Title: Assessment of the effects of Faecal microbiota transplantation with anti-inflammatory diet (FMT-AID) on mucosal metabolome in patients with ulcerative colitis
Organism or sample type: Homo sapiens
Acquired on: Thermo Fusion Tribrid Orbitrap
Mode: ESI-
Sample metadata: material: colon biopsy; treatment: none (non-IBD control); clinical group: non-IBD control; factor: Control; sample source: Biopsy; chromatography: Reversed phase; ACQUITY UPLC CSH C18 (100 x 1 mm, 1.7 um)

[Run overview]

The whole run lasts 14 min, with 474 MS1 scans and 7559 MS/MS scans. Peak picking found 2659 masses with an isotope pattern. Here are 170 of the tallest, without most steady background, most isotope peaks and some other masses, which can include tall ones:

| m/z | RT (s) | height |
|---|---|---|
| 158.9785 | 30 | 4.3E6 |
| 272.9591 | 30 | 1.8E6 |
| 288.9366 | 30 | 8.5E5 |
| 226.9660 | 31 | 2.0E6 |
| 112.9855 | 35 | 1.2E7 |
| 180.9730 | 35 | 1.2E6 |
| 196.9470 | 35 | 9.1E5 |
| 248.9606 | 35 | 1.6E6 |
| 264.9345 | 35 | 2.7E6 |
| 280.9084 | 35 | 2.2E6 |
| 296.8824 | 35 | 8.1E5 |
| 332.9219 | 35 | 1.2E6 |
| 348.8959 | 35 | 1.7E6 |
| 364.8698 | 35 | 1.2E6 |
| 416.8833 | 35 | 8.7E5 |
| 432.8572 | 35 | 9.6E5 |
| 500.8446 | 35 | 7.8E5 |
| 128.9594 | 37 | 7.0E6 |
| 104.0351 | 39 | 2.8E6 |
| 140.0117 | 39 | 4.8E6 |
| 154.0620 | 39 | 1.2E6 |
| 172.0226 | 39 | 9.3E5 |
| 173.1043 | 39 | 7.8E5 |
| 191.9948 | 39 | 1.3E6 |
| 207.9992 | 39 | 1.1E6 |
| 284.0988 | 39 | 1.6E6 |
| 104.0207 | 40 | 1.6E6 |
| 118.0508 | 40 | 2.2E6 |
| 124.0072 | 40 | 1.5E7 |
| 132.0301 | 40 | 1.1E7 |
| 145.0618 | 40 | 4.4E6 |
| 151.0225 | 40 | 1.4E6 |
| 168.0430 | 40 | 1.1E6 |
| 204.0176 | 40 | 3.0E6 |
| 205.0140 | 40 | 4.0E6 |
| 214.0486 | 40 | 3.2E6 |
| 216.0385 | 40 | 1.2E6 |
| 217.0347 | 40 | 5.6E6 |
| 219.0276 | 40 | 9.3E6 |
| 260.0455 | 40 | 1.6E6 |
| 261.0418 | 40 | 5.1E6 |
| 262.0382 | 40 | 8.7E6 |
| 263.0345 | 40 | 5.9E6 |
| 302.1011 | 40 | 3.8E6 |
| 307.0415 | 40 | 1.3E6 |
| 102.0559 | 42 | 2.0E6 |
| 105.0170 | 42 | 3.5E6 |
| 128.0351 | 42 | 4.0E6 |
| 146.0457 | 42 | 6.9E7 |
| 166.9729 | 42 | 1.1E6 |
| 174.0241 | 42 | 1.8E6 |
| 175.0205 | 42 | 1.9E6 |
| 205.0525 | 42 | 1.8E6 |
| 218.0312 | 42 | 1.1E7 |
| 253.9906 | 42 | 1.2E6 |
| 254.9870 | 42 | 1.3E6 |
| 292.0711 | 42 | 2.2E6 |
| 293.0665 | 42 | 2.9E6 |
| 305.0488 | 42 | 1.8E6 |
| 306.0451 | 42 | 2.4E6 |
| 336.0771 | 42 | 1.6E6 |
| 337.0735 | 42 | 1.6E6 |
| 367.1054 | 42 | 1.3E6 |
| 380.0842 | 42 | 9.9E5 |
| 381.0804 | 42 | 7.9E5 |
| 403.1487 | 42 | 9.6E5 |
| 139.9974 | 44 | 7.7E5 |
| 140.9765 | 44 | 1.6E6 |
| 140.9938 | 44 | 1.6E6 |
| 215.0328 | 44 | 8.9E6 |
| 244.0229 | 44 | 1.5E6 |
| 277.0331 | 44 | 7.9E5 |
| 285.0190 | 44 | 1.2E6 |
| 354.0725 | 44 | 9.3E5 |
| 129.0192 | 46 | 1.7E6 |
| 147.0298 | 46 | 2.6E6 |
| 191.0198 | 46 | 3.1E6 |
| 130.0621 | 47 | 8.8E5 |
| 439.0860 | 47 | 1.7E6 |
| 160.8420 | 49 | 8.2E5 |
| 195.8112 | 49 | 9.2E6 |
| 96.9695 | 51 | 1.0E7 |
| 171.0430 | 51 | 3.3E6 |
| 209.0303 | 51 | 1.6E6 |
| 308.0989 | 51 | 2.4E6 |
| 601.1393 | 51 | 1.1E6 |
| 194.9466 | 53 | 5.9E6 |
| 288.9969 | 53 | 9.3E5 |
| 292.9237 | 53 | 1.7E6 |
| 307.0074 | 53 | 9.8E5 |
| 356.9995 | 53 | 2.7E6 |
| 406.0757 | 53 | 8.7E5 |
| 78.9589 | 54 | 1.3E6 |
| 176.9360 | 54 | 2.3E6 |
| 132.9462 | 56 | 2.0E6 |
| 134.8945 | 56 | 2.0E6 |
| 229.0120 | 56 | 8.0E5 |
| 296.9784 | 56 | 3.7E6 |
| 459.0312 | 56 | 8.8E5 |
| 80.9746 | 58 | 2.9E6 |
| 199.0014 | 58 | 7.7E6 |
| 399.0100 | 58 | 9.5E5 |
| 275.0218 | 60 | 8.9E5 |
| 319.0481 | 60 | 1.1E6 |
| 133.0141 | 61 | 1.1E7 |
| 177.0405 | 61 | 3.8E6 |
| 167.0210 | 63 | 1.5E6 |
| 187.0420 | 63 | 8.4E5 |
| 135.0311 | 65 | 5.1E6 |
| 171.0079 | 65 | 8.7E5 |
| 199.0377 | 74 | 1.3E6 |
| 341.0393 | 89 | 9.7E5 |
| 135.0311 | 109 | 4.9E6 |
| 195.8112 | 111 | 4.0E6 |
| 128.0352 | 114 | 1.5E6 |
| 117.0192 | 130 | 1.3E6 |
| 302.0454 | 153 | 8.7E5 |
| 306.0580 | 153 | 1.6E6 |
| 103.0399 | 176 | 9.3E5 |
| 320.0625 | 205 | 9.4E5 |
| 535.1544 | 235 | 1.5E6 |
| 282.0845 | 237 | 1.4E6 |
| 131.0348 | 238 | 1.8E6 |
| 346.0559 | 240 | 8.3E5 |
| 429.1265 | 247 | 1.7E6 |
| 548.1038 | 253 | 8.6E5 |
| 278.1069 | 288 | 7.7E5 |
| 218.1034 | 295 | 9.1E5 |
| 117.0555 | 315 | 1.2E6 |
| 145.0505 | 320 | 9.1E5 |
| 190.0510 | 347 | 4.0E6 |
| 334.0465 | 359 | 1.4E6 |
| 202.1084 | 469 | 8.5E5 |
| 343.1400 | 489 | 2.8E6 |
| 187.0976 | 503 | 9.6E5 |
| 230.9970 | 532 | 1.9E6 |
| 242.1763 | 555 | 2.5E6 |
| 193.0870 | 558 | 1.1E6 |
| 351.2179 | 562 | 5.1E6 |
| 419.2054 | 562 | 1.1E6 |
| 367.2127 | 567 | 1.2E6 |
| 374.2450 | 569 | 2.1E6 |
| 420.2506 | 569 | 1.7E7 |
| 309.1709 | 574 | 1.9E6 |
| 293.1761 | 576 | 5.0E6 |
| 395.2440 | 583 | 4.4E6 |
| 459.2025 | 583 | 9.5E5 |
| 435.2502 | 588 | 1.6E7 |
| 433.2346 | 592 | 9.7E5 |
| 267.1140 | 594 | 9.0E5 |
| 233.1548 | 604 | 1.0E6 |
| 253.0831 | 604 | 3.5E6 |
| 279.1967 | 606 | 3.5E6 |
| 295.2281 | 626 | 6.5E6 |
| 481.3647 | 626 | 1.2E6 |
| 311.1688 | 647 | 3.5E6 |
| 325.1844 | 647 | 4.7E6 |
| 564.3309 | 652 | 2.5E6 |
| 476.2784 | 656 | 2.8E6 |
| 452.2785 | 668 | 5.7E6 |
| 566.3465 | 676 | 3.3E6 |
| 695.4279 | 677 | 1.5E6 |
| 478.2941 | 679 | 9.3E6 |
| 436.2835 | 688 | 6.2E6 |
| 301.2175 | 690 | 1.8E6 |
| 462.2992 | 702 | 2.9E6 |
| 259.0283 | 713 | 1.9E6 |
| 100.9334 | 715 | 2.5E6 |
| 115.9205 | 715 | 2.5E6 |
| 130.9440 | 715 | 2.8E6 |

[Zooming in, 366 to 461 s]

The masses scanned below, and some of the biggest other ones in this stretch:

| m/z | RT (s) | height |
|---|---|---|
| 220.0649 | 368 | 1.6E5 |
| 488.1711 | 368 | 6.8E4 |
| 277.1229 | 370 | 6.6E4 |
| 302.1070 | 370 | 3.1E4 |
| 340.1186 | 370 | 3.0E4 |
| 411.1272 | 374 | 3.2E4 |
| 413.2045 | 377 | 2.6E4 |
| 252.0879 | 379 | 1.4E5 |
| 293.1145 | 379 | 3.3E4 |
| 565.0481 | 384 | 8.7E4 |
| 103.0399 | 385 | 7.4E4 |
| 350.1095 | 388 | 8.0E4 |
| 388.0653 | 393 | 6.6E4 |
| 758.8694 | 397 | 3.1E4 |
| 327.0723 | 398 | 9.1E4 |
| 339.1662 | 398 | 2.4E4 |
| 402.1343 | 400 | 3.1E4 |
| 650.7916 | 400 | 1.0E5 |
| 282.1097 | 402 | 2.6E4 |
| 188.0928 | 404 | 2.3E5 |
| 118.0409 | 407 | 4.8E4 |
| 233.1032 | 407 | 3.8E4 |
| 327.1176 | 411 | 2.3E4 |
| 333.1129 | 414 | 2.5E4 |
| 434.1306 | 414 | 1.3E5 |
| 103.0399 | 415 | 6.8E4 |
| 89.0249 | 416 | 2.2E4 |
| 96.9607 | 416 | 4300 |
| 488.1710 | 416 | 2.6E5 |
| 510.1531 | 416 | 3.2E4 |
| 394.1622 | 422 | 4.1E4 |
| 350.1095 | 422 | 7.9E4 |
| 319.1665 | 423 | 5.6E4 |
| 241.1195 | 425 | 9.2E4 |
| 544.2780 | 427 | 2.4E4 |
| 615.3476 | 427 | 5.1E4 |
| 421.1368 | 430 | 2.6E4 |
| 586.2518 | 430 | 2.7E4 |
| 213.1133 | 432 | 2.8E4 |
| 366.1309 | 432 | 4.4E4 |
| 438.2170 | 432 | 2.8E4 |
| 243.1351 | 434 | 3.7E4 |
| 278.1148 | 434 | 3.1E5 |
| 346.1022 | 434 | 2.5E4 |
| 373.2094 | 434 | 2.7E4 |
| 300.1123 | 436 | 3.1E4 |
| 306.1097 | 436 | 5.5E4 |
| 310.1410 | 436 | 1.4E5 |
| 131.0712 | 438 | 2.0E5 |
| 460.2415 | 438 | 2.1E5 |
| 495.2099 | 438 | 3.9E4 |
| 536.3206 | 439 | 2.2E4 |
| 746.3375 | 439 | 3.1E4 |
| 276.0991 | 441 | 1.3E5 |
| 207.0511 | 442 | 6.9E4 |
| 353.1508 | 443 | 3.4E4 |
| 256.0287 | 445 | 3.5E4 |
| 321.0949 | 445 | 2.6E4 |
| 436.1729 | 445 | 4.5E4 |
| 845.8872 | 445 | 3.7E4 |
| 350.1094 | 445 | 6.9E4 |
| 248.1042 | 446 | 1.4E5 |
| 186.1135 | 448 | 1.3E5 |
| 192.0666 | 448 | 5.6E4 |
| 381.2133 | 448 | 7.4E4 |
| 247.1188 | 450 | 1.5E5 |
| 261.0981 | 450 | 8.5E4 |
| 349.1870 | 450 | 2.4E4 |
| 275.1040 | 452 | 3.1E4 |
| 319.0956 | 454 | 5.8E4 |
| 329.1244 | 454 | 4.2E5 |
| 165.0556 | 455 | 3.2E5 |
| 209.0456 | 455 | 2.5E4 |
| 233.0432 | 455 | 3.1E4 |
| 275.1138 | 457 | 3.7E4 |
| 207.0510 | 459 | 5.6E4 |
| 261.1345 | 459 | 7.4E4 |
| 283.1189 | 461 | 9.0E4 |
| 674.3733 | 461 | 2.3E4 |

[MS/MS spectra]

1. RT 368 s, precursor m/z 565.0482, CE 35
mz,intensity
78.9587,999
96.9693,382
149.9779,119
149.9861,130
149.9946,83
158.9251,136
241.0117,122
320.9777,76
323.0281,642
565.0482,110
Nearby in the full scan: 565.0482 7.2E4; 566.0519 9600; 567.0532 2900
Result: Likely formula C15H24N2O17P2 ([M-H]-, ion C15H23N2O17P2-). Confidence 0.98. Class: Pyrimidine nucleotides.
Peaks: m/z 78.9587 O3P-; m/z 96.9693 H2O4P-; m/z 241.0117 C6H10O8P-; m/z 320.9777 C6H11O11P2-; m/z 323.0281 C9H12N2O9P-; m/z 565.0482 C15H23N2O17P2- precursor

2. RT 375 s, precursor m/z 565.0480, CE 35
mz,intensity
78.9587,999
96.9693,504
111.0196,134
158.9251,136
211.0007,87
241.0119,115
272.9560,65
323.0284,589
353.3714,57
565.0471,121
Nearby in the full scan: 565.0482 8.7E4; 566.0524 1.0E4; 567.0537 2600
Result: Putatively Uridine diphosphate glucose (C15H24N2O17P2, [M-H]-): O(C1OC(CO)C(O)C(O)C1O)P(=O)(O)OP(=O)(O)OCC1OC(n2ccc(O)nc2=O)C(O)C1O Isomers are not excluded. (Pyrimidine nucleotides).
Peaks: m/z 78.9587 O3P-; m/z 96.9693 H2O4P-; m/z 111.0196 C4H3N2O2-; m/z 211.0007 C5H8O7P-; m/z 241.0119 C6H10O8P-; m/z 272.9560 C5H7O9P2-; m/z 323.0284 C9H12N2O9P-; m/z 565.0471 C15H23N2O17P2- precursor

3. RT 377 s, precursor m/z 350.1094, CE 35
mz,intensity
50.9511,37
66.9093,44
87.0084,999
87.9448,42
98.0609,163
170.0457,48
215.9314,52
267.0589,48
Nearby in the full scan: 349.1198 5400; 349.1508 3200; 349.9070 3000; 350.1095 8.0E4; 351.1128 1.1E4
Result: Likely formula C13H21NO10 ([M-H]-, ion C13H20NO10-). Confidence 0.94. Class: Organooxygen compounds.
Ranked candidates for C13H21NO10 [M-H]-: N-Acetyl-9-O-acetylneuraminic acid, CC(=O)NC1C(O)CC(O)(C(=O)O)OC1C(O)C(O)COC(C)=O 0.47; 7-O-Acetyl-N-acetylneuraminic acid, CC(=O)NC1C(O)CC(O)(C(=O)O)OC1C(OC(C)=O)C(O)CO 0.10; CC(=O)NC(C(O)CC(=O)C(=O)O)C(O)C(O)C(O)COC(C)=O 0.05; CC(=O)NC1C(O)CC(O)(C(=O)O)OC1C(O)C(CO)OC(C)=O 0.04; CC(=O)NC1C(OC(C)=O)CC(O)(C(=O)O)OC1C(O)C(O)CO 0.03; not listed 0.31
Peaks: m/z 87.0084 C3H3O3-; m/z 98.0609 C5H8NO-; m/z 170.0457 C7H8NO4-

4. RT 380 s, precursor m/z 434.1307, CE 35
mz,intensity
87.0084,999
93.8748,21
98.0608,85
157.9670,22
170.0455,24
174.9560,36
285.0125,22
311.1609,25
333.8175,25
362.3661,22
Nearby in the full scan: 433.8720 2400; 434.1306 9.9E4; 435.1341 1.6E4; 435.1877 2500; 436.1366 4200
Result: Best ion formula, uncertain: C17H24NO12-. Confidence 0.72.
Ranked candidates for C17H25NO12 [M-H]-: CC(=O)NC1C(O)CC(O)(C(=O)O)OC1C(OC(C)=O)C(COC(C)=O)OC(C)=O 0.33; not listed 0.67
Peaks: m/z 87.0084 C3H3O3-; m/z 98.0608 C5H8NO-

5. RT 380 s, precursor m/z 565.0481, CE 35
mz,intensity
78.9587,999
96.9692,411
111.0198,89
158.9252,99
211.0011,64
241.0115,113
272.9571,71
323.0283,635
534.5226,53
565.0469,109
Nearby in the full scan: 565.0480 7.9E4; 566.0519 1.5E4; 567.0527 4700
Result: Uridine diphosphate glucose, C15H24N2O17P2, [M-H]-, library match (level 2). SMILES O=c1nc(O)ccn1C1OC(COP(=O)(O)OP(=O)(O)OC2OC(CO)C(O)C(O)C2O)C(O)C1O A positional isomer or stereoisomer could give the same spectrum. Belongs to Nucleosides, nucleotides, and analogues > Pyrimidine nucleotides.
Peaks: m/z 78.9587 O3P-; m/z 96.9692 H2O4P-; m/z 111.0198 C4H3N2O2-; m/z 211.0011 C5H8O7P-; m/z 241.0115 C6H10O8P-; m/z 323.0283 C9H12N2O9P-; m/z 565.0469 C15H23N2O17P2- precursor

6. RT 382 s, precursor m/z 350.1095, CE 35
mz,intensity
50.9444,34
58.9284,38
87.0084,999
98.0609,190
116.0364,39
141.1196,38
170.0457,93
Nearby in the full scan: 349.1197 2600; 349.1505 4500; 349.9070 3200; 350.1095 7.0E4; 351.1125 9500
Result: Likely formula C13H21NO10 ([M-H]-, ion C13H20NO10-). Confidence 0.93. Class: Organooxygen compounds.
Ranked candidates for C13H21NO10 [M-H]-: N-Acetyl-9-O-acetylneuraminic acid, CC(=O)NC1C(O)CC(O)(C(=O)O)OC1C(O)C(O)COC(C)=O 0.23; 7-O-Acetyl-N-acetylneuraminic acid, CC(=O)NC1C(O)CC(O)(C(=O)O)OC1C(OC(C)=O)C(O)CO 0.11; CC(=O)NC1C(OC(C)=O)CC(O)(C(=O)O)OC1C(O)C(O)CO 0.06; not listed 0.60
Peaks: m/z 87.0084 C3H3O3-; m/z 98.0609 C5H8NO-; m/z 170.0457 C7H8NO4-

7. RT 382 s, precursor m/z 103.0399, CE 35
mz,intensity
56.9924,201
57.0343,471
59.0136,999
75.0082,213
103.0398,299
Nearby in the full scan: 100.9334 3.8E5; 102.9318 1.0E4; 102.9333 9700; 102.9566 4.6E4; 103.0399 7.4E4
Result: Ion formula C4H7O3-; adduct and structure open. Confidence 0.99.
Peaks: m/z 57.0343 C3H5O- (loss of CH2O2); m/z 59.0136 C2H3O2- (loss of C2H4O); m/z 75.0082 C2H3O3- (loss of C2H4); m/z 103.0398 C4H7O3- precursor

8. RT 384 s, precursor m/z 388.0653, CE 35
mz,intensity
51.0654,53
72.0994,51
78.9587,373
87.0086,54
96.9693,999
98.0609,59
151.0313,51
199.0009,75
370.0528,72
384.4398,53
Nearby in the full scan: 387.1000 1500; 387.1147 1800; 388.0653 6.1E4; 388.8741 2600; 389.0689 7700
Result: Ion formula C11H19NO12P-; adduct and structure open. Confidence 1.00. Class: Organooxygen compounds.
Peaks: m/z 78.9587 O3P-; m/z 87.0086 C3H3O3-; m/z 96.9693 H2O4P-; m/z 98.0609 C5H8NO-; m/z 199.0009 C4H8O7P-; m/z 370.0528 C11H17NO11P- (loss of H2O)

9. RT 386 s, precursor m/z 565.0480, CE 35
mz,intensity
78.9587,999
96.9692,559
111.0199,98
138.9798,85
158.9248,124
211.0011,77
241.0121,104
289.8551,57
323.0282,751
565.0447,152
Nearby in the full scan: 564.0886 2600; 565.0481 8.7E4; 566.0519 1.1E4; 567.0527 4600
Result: [M-H]- of Uridine diphosphate glucose (C15H24N2O17P2); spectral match. O=c1nc(O)ccn1C1OC(COP(=O)(O)OP(=O)(O)OC2OC(CO)C(O)C(O)C2O)C(O)C1O Regioisomers cannot be ruled out by MS2. Compound class: Nucleosides, nucleotides, and analogues / Pyrimidine nucleotides.
Peaks: m/z 78.9587 O3P-; m/z 96.9692 H2O4P-; m/z 111.0199 C4H3N2O2-; m/z 138.9798 C2H4O5P-; m/z 211.0011 C5H8O7P-; m/z 241.0121 C6H10O8P-; m/z 323.0282 C9H12N2O9P-; m/z 565.0447 C15H23N2O17P2- precursor

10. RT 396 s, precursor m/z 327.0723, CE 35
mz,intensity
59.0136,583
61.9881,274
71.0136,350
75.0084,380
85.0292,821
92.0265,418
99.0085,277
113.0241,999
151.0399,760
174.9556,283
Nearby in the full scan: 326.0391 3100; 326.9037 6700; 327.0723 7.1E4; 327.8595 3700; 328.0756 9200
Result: Ion formula C14H15O9-; adduct and structure open. Confidence 0.98.
Peaks: m/z 59.0136 C2H3O2-; m/z 71.0136 C3H3O2-; m/z 75.0084 C2H3O3-; m/z 85.0292 C4H5O2-; m/z 92.0265 C6H4O-•; m/z 99.0085 C4H3O3-; m/z 113.0241 C5H5O3-; m/z 151.0399 C8H7O3-

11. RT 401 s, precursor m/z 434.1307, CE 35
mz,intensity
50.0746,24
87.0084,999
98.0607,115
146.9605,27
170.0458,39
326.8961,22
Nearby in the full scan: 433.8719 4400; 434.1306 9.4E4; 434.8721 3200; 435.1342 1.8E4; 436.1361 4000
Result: Best ion formula, uncertain: C17H24NO12-. Confidence 0.72.
Ranked candidates for C17H25NO12 [M-H]-: CC(=O)NC1C(O)CC(O)(C(=O)O)OC1C(OC(C)=O)C(COC(C)=O)OC(C)=O 0.33; not listed 0.67
Peaks: m/z 87.0084 C3H3O3-; m/z 98.0607 C5H8NO-

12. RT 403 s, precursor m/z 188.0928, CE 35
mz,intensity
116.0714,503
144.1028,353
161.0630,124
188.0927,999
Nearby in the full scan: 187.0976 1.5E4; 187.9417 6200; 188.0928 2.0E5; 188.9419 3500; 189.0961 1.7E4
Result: Likely formula C8H15NO4 ([M-H]-, ion C8H14NO4-). Confidence 0.93. Class: Carboxylic acids and derivatives.
Ranked candidates for C8H15NO4 [M-H]-: Carboxyethylvaline, CC(C)C(NCCC(=O)O)C(=O)O 0.08; N-Lactoyl-valine (N-Lac-Val), CC(O)C(=O)NC(C(=O)O)C(C)C 0.03; not listed 0.89
Peaks: m/z 116.0714 C5H10NO2- (loss of C3H4O2); m/z 144.1028 C7H14NO2- (loss of CO2); m/z 188.0927 C8H14NO4- precursor

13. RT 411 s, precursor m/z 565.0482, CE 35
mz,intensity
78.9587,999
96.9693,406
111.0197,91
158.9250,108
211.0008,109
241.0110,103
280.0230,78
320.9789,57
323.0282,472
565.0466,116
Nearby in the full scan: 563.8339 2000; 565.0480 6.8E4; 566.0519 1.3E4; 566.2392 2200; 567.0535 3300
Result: Neutral formula C15H24N2O17P2 ([M-H]-); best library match Uridine diphosphate glucose, SMILES O=c1nc(O)ccn1C1OC(COP(=O)(O)OP(=O)(O)OC2OC(CO)C(O)C(O)C2O)C(O)C1O. A positional isomer or stereoisomer could give the same spectrum. Belongs to Nucleosides, nucleotides, and analogues > Pyrimidine nucleotides.
Peaks: m/z 78.9587 O3P-; m/z 96.9693 H2O4P-; m/z 111.0197 C4H3N2O2-; m/z 211.0008 C5H8O7P-; m/z 241.0110 C6H10O8P-; m/z 280.0230 C8H11NO8P-; m/z 323.0282 C9H12N2O9P-; m/z 565.0466 C15H23N2O17P2- precursor

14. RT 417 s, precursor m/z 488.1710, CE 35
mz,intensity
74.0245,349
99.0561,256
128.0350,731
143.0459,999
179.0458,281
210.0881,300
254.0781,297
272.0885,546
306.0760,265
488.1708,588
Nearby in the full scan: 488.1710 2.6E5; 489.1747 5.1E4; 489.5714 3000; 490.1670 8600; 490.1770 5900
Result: Likely formula C20H31N3O9S ([M-H]-, ion C20H30N3O9S-). Confidence 0.93. Class: Carboxylic acids and derivatives.
Peaks: m/z 74.0245 C2H4NO2-; m/z 99.0561 C4H7N2O-; m/z 128.0350 C5H6NO3-; m/z 143.0459 C5H7N2O3-; m/z 179.0458 C8H7N2O3-; m/z 210.0881 C9H12N3O3-; m/z 254.0781 C10H12N3O5-; m/z 272.0885 C10H14N3O6-; m/z 488.1708 C20H30N3O9S- precursor

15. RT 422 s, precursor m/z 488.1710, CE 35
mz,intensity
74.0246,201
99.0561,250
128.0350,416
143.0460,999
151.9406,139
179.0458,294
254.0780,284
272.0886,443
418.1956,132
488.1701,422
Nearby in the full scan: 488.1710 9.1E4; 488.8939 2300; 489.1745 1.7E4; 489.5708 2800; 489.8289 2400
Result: Likely formula C20H31N3O9S ([M-H]-, ion C20H30N3O9S-). Confidence 0.92. Class: Carboxylic acids and derivatives.
Peaks: m/z 74.0246 C2H4NO2-; m/z 99.0561 C4H7N2O-; m/z 128.0350 C5H6NO3-; m/z 143.0460 C5H7N2O3-; m/z 179.0458 C8H7N2O3-; m/z 254.0780 C10H12N3O5-; m/z 272.0886 C10H14N3O6-; m/z 488.1701 C20H30N3O9S- precursor

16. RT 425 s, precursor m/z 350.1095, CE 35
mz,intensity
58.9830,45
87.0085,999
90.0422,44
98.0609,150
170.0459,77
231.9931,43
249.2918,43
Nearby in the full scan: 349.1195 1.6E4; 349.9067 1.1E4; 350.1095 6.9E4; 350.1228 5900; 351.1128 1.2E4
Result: Likely formula C13H21NO10 ([M-H]-, ion C13H20NO10-). Confidence 0.95. Class: Organooxygen compounds.
Ranked candidates for C13H21NO10 [M-H]-: N-Acetyl-9-O-acetylneuraminic acid, CC(=O)NC1C(O)CC(O)(C(=O)O)OC1C(O)C(O)COC(C)=O 0.47; 7-O-Acetyl-N-acetylneuraminic acid, CC(=O)NC1C(O)CC(O)(C(=O)O)OC1C(OC(C)=O)C(O)CO 0.10; CC(=O)NC(C(O)CC(=O)C(=O)O)C(O)C(O)C(O)COC(C)=O 0.05; CC(=O)NC1C(O)CC(O)(C(=O)O)OC1C(O)C(CO)OC(C)=O 0.04; CC(=O)NC1C(OC(C)=O)CC(O)(C(=O)O)OC1C(O)C(O)CO 0.03; not listed 0.31
Peaks: m/z 87.0085 C3H3O3-; m/z 98.0609 C5H8NO-; m/z 170.0459 C7H8NO4-

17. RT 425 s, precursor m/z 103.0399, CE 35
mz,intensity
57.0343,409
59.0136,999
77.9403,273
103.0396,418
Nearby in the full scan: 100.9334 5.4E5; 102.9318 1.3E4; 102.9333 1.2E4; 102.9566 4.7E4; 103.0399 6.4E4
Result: Ion formula C4H7O3-; adduct and structure open. Confidence 0.92.
Peaks: m/z 57.0343 C3H5O- (loss of CH2O2); m/z 59.0136 C2H3O2- (loss of C2H4O); m/z 103.0396 C4H7O3- precursor

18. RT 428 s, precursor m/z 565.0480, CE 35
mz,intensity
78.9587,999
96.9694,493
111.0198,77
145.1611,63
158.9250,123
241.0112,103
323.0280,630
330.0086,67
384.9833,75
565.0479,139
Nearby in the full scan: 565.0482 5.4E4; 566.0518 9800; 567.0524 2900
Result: Neutral formula C15H24N2O17P2 ([M-H]-); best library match Uridine diphosphate glucose, SMILES O=c1nc(O)ccn1C1OC(COP(=O)(O)OP(=O)(O)OC2OC(CO)C(O)C(O)C2O)C(O)C1O. Isomers are not excluded. Belongs to Nucleosides, nucleotides, and analogues > Pyrimidine nucleotides.
Peaks: m/z 78.9587 O3P-; m/z 96.9694 H2O4P-; m/z 111.0198 C4H3N2O2-; m/z 241.0112 C6H10O8P-; m/z 323.0280 C9H12N2O9P-; m/z 384.9833 C9H11N2O11P2-; m/z 565.0479 C15H23N2O17P2- precursor

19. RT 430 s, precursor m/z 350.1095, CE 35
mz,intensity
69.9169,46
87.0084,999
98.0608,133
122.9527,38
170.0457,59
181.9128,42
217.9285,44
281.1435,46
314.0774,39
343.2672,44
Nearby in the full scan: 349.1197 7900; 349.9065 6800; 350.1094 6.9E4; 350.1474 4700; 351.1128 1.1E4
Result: Likely formula C13H21NO10 ([M-H]-, ion C13H20NO10-). Confidence 0.93. Class: Organooxygen compounds.
Ranked candidates for C13H21NO10 [M-H]-: N-Acetyl-9-O-acetylneuraminic acid, CC(=O)NC1C(O)CC(O)(C(=O)O)OC1C(O)C(O)COC(C)=O 0.47; 7-O-Acetyl-N-acetylneuraminic acid, CC(=O)NC1C(O)CC(O)(C(=O)O)OC1C(OC(C)=O)C(O)CO 0.10; CC(=O)NC(C(O)CC(=O)C(=O)O)C(O)C(O)C(O)COC(C)=O 0.05; CC(=O)NC1C(O)CC(O)(C(=O)O)OC1C(O)C(CO)OC(C)=O 0.04; CC(=O)NC1C(OC(C)=O)CC(O)(C(=O)O)OC1C(O)C(O)CO 0.03; not listed 0.31
Peaks: m/z 87.0084 C3H3O3-; m/z 98.0608 C5H8NO-; m/z 170.0457 C7H8NO4-

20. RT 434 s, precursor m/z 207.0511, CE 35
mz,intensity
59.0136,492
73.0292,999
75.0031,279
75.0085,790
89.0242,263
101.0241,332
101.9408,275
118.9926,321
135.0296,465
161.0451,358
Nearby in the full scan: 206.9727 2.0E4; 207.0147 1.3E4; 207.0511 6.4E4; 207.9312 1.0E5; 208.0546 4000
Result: Ion formula C7H11O7-; adduct and structure open. Confidence 0.99.
Peaks: m/z 59.0136 C2H3O2-; m/z 73.0292 C3H5O2-; m/z 75.0085 C2H3O3-; m/z 89.0242 C3H5O3-; m/z 101.0241 C4H5O3-; m/z 135.0296 C4H7O5- (loss of C3H4O2); m/z 161.0451 C6H9O5- (loss of CH2O2)

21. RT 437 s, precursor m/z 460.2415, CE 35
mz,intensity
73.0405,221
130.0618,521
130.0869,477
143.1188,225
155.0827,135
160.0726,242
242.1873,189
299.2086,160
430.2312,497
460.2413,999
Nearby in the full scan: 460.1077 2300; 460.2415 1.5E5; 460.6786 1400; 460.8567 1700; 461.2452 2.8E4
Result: Likely formula C19H35N5O8 ([M-H]-, ion C19H34N5O8-). Confidence 0.95. Class: Polypeptides.
Peaks: m/z 73.0405 C2H5N2O-; m/z 130.0618 C4H8N3O2-; m/z 130.0869 C6H12NO2-; m/z 143.1188 C7H15N2O-; m/z 155.0827 C7H11N2O2-; m/z 160.0726 C5H10N3O3-; m/z 242.1873 C12H24N3O2-; m/z 299.2086 C14H27N4O3-; m/z 460.2413 C19H34N5O8- precursor

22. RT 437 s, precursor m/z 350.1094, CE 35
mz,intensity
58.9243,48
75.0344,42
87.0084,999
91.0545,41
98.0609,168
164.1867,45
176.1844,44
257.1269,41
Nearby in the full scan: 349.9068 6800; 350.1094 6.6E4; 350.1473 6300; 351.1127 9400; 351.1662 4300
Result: Likely formula C13H21NO10 ([M-H]-, ion C13H20NO10-). Confidence 0.90. Class: Organooxygen compounds.
Ranked candidates for C13H21NO10 [M-H]-: N-Acetyl-9-O-acetylneuraminic acid, CC(=O)NC1C(O)CC(O)(C(=O)O)OC1C(O)C(O)COC(C)=O 0.22; 7-O-Acetyl-N-acetylneuraminic acid, CC(=O)NC1C(O)CC(O)(C(=O)O)OC1C(OC(C)=O)C(O)CO 0.11; CC(=O)NC1C(OC(C)=O)CC(O)(C(=O)O)OC1C(O)C(O)CO 0.06; not listed 0.61
Peaks: m/z 87.0084 C3H3O3-; m/z 91.0545 C7H7-; m/z 98.0609 C5H8NO-

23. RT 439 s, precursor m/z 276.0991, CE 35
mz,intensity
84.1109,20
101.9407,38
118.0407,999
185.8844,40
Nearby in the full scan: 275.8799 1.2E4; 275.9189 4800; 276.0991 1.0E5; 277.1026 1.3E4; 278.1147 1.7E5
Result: Candidate ion formulas, none certain: C13H14N3O4-, score 0.88. If right, neutral C13H15N3O4, [M-H]-.

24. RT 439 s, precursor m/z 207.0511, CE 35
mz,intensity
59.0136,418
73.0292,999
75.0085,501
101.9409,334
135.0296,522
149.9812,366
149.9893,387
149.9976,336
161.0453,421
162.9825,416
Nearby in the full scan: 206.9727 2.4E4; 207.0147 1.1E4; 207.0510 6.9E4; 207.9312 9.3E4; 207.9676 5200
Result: Ion formula C7H11O7-; adduct and structure open. Confidence 0.99.
Peaks: m/z 59.0136 C2H3O2-; m/z 73.0292 C3H5O2-; m/z 75.0085 C2H3O3-; m/z 135.0296 C4H7O5- (loss of C3H4O2); m/z 161.0453 C6H9O5- (loss of CH2O2)

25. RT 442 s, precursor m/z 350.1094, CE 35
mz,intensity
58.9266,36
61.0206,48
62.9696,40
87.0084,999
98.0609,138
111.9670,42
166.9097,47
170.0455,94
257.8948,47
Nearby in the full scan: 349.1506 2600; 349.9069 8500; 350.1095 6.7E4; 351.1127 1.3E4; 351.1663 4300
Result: Likely formula C13H21NO10 ([M-H]-, ion C13H20NO10-). Confidence 0.94. Class: Organooxygen compounds.
Ranked candidates for C13H21NO10 [M-H]-: N-Acetyl-9-O-acetylneuraminic acid, CC(=O)NC1C(O)CC(O)(C(=O)O)OC1C(O)C(O)COC(C)=O 0.47; 7-O-Acetyl-N-acetylneuraminic acid, CC(=O)NC1C(O)CC(O)(C(=O)O)OC1C(OC(C)=O)C(O)CO 0.10; CC(=O)NC(C(O)CC(=O)C(=O)O)C(O)C(O)C(O)COC(C)=O 0.05; CC(=O)NC1C(O)CC(O)(C(=O)O)OC1C(O)C(CO)OC(C)=O 0.04; CC(=O)NC1C(OC(C)=O)CC(O)(C(=O)O)OC1C(O)C(O)CO 0.03; not listed 0.31
Peaks: m/z 87.0084 C3H3O3-; m/z 98.0609 C5H8NO-; m/z 170.0455 C7H8NO4-

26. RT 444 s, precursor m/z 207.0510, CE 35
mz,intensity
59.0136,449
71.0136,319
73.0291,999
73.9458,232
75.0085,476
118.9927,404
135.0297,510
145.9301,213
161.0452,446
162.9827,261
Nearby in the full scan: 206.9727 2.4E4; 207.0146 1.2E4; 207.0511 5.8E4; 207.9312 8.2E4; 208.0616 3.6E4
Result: Ion formula C7H11O7-; adduct and structure open. Confidence 0.99.
Peaks: m/z 59.0136 C2H3O2-; m/z 71.0136 C3H3O2-; m/z 73.0291 C3H5O2-; m/z 75.0085 C2H3O3-; m/z 135.0297 C4H7O5- (loss of C3H4O2); m/z 161.0452 C6H9O5- (loss of CH2O2)

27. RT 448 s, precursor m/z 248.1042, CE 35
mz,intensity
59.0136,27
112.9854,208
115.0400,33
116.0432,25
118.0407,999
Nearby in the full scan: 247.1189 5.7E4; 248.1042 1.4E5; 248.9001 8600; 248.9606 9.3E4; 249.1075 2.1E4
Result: Likely formula C12H15N3O3 ([M-H]-, ion C12H14N3O3-). Confidence 0.74.
Peaks: m/z 118.0407 C6H4N3-

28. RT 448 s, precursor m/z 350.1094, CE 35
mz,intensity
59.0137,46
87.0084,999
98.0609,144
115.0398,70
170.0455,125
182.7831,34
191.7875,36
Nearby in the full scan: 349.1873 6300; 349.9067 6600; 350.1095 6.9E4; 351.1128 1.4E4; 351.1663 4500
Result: Likely formula C13H21NO10 ([M-H]-, ion C13H20NO10-). Confidence 0.94. Class: Organooxygen compounds.
Ranked candidates for C13H21NO10 [M-H]-: N-Acetyl-9-O-acetylneuraminic acid, CC(=O)NC1C(O)CC(O)(C(=O)O)OC1C(O)C(O)COC(C)=O 0.47; 7-O-Acetyl-N-acetylneuraminic acid, CC(=O)NC1C(O)CC(O)(C(=O)O)OC1C(OC(C)=O)C(O)CO 0.10; CC(=O)NC(C(O)CC(=O)C(=O)O)C(O)C(O)C(O)COC(C)=O 0.05; CC(=O)NC1C(O)CC(O)(C(=O)O)OC1C(O)C(CO)OC(C)=O 0.04; CC(=O)NC1C(OC(C)=O)CC(O)(C(=O)O)OC1C(O)C(O)CO 0.03; not listed 0.31
Peaks: m/z 59.0137 C2H3O2-; m/z 87.0084 C3H3O3-; m/z 98.0609 C5H8NO-; m/z 115.0398 C5H7O3-; m/z 170.0455 C7H8NO4-

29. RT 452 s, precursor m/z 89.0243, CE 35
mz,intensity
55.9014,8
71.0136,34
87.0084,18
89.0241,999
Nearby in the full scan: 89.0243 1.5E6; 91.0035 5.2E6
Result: Ion formula C3H5O3-; adduct and structure open. Confidence 0.91.
Ranked candidates for C3H6O3 [M-H]-: Dihydroxyacetone, O=C(CO)CO 0.36; 1,1-dihydroxypropan-2-one, CC(=O)C(O)O 0.05; Lactic acid, CC(O)C(=O)O 0.04; not listed 0.55
Peaks: m/z 71.0136 C3H3O2- (loss of H2O); m/z 89.0241 C3H5O3- precursor

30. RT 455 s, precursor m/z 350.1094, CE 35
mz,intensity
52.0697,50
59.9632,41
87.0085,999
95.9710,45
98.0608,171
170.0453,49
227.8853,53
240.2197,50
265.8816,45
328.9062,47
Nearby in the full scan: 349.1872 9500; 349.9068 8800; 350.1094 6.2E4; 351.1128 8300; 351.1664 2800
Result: Likely formula C13H21NO10 ([M-H]-, ion C13H20NO10-). Confidence 0.92. Class: Organooxygen compounds.
Ranked candidates for C13H21NO10 [M-H]-: N-Acetyl-9-O-acetylneuraminic acid, CC(=O)NC1C(O)CC(O)(C(=O)O)OC1C(O)C(O)COC(C)=O 0.49; 7-O-Acetyl-N-acetylneuraminic acid, CC(=O)NC1C(O)CC(O)(C(=O)O)OC1C(OC(C)=O)C(O)CO 0.11; CC(=O)NC1C(OC(C)=O)CC(O)(C(=O)O)OC1C(O)C(O)CO 0.06; CC(=O)NC1C(O)CC(O)(C(=O)O)OC1C(O)C(CO)OC(C)=O 0.04; not listed 0.30
Peaks: m/z 87.0085 C3H3O3-; m/z 98.0608 C5H8NO-; m/z 170.0453 C7H8NO4-

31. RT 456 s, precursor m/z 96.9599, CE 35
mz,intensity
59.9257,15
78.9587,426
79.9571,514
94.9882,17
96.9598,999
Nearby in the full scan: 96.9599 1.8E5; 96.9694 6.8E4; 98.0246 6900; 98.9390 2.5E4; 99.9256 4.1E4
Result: Ion formula HO4S-; adduct and structure open. Possibly formed in the source. Confidence 0.97.

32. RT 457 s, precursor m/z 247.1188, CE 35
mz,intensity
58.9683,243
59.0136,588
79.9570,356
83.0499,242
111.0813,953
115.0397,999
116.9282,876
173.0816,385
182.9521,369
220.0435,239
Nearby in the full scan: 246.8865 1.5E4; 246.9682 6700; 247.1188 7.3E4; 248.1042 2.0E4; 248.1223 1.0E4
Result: Ion formula C11H19O6-; adduct and structure open. Confidence 0.97.
Peaks: m/z 59.0136 C2H3O2-; m/z 83.0499 C5H7O-; m/z 111.0813 C7H11O-; m/z 115.0397 C5H7O3-; m/z 173.0816 C8H13O4- (loss of C3H6O2)

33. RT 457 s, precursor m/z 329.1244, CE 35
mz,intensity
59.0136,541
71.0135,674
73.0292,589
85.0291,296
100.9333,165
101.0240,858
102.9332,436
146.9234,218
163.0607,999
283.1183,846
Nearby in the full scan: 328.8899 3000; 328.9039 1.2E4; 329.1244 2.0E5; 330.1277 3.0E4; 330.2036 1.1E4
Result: Ion formula C15H21O8-; adduct and structure open. Confidence 1.00.
Peaks: m/z 59.0136 C2H3O2-; m/z 71.0135 C3H3O2-; m/z 73.0292 C3H5O2-; m/z 85.0291 C4H5O2-; m/z 101.0240 C4H5O3-; m/z 163.0607 C6H11O5-; m/z 283.1183 C14H19O6- (loss of CH2O2)

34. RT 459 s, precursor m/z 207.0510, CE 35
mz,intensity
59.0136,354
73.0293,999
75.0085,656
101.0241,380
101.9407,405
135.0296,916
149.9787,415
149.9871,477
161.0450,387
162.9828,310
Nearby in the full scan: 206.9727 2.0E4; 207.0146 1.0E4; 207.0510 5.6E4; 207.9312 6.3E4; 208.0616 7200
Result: Ion formula C7H11O7-; adduct and structure open. Confidence 1.00.
Peaks: m/z 59.0136 C2H3O2-; m/z 73.0293 C3H5O2-; m/z 75.0085 C2H3O3-; m/z 101.0241 C4H5O3-; m/z 135.0296 C4H7O5- (loss of C3H4O2); m/z 161.0450 C6H9O5- (loss of CH2O2)

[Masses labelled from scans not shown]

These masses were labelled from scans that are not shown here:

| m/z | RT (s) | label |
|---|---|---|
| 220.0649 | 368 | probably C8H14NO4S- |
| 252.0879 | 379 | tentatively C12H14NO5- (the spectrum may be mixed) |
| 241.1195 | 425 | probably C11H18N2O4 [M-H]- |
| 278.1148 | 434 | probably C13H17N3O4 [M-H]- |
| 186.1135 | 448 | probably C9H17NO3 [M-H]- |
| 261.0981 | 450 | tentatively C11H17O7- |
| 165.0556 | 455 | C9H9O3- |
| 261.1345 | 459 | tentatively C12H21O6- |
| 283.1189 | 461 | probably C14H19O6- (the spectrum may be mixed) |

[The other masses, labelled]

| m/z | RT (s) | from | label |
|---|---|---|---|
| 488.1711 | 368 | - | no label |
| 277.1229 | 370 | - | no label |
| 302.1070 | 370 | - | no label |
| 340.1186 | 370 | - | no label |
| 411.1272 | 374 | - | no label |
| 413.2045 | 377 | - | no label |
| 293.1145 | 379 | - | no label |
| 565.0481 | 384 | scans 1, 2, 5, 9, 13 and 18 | putatively Uridine diphosphate glucose or an isomer, C15H24N2O17P2 [M-H]- |
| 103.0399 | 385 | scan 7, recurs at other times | C4H7O3- (perhaps background, or a peak's tail) |
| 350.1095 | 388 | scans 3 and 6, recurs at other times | probably C13H21NO10 [M-H]- (perhaps background, or a peak's tail) |
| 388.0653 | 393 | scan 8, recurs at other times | C11H19NO12P- (perhaps background, or a peak's tail) |
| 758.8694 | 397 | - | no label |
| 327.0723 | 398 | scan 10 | C14H15O9- |
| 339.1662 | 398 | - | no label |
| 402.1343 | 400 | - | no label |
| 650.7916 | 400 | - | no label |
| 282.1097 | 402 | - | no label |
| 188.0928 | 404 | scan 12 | probably C8H15NO4 [M-H]- |
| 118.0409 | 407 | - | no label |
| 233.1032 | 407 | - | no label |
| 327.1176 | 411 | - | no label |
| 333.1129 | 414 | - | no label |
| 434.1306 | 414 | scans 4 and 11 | tentatively C17H24NO12- |
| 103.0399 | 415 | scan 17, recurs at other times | C4H7O3- (perhaps background, or a peak's tail) |
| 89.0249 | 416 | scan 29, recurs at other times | C3H5O3- (perhaps background, or a peak's tail) |
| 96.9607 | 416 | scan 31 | probably HO4S- |
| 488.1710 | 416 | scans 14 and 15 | probably C20H31N3O9S [M-H]- |
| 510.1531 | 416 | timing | probably [M+Na-2H]- of the molecule that gives 488.1710 (C20H31N3O9S) |
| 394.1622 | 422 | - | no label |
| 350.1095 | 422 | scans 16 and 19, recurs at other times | probably C13H21NO10 [M-H]- (perhaps background, or a peak's tail) |
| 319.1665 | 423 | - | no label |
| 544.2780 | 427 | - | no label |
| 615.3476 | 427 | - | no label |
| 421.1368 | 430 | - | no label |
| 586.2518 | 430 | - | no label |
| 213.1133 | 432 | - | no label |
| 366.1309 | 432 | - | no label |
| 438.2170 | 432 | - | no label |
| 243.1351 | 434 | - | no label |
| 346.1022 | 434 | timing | probably [M-H+HCOONa]- of the molecule that gives 278.1148 (C13H17N3O4) |
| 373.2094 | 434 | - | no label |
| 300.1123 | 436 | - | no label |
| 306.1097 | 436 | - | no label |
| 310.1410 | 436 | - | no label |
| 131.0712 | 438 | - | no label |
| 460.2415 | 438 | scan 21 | probably C19H35N5O8 [M-H]- |
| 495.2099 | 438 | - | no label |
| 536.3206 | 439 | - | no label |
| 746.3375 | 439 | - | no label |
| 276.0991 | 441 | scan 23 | no label |
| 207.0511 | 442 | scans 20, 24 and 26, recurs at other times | C7H11O7- (perhaps background, or a peak's tail) |
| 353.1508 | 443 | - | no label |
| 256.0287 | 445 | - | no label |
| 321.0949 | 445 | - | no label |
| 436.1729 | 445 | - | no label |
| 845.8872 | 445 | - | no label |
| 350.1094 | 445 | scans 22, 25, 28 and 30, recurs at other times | probably C13H21NO10 [M-H]- (perhaps background, or a peak's tail) |
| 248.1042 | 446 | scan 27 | probably C12H15N3O3 [M-H]- |
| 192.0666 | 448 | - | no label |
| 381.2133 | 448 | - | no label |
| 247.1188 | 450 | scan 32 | C11H19O6- |
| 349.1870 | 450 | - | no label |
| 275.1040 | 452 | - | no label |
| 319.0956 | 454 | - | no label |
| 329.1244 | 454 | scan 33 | C15H21O8- |
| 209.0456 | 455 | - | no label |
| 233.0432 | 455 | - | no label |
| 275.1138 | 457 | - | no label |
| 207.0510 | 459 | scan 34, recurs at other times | C7H11O7- (perhaps background, or a peak's tail) |
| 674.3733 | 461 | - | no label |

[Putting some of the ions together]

- At 416 s, 2 masses probably come from one molecule, C20H31N3O9S: 488.1710 [M-H]- and 510.1531 [M+Na-2H]-.
- At 434 s, 2 masses probably come from one molecule, C13H17N3O4: 278.1148 [M-H]- and 346.1022 [M-H+HCOONa]-.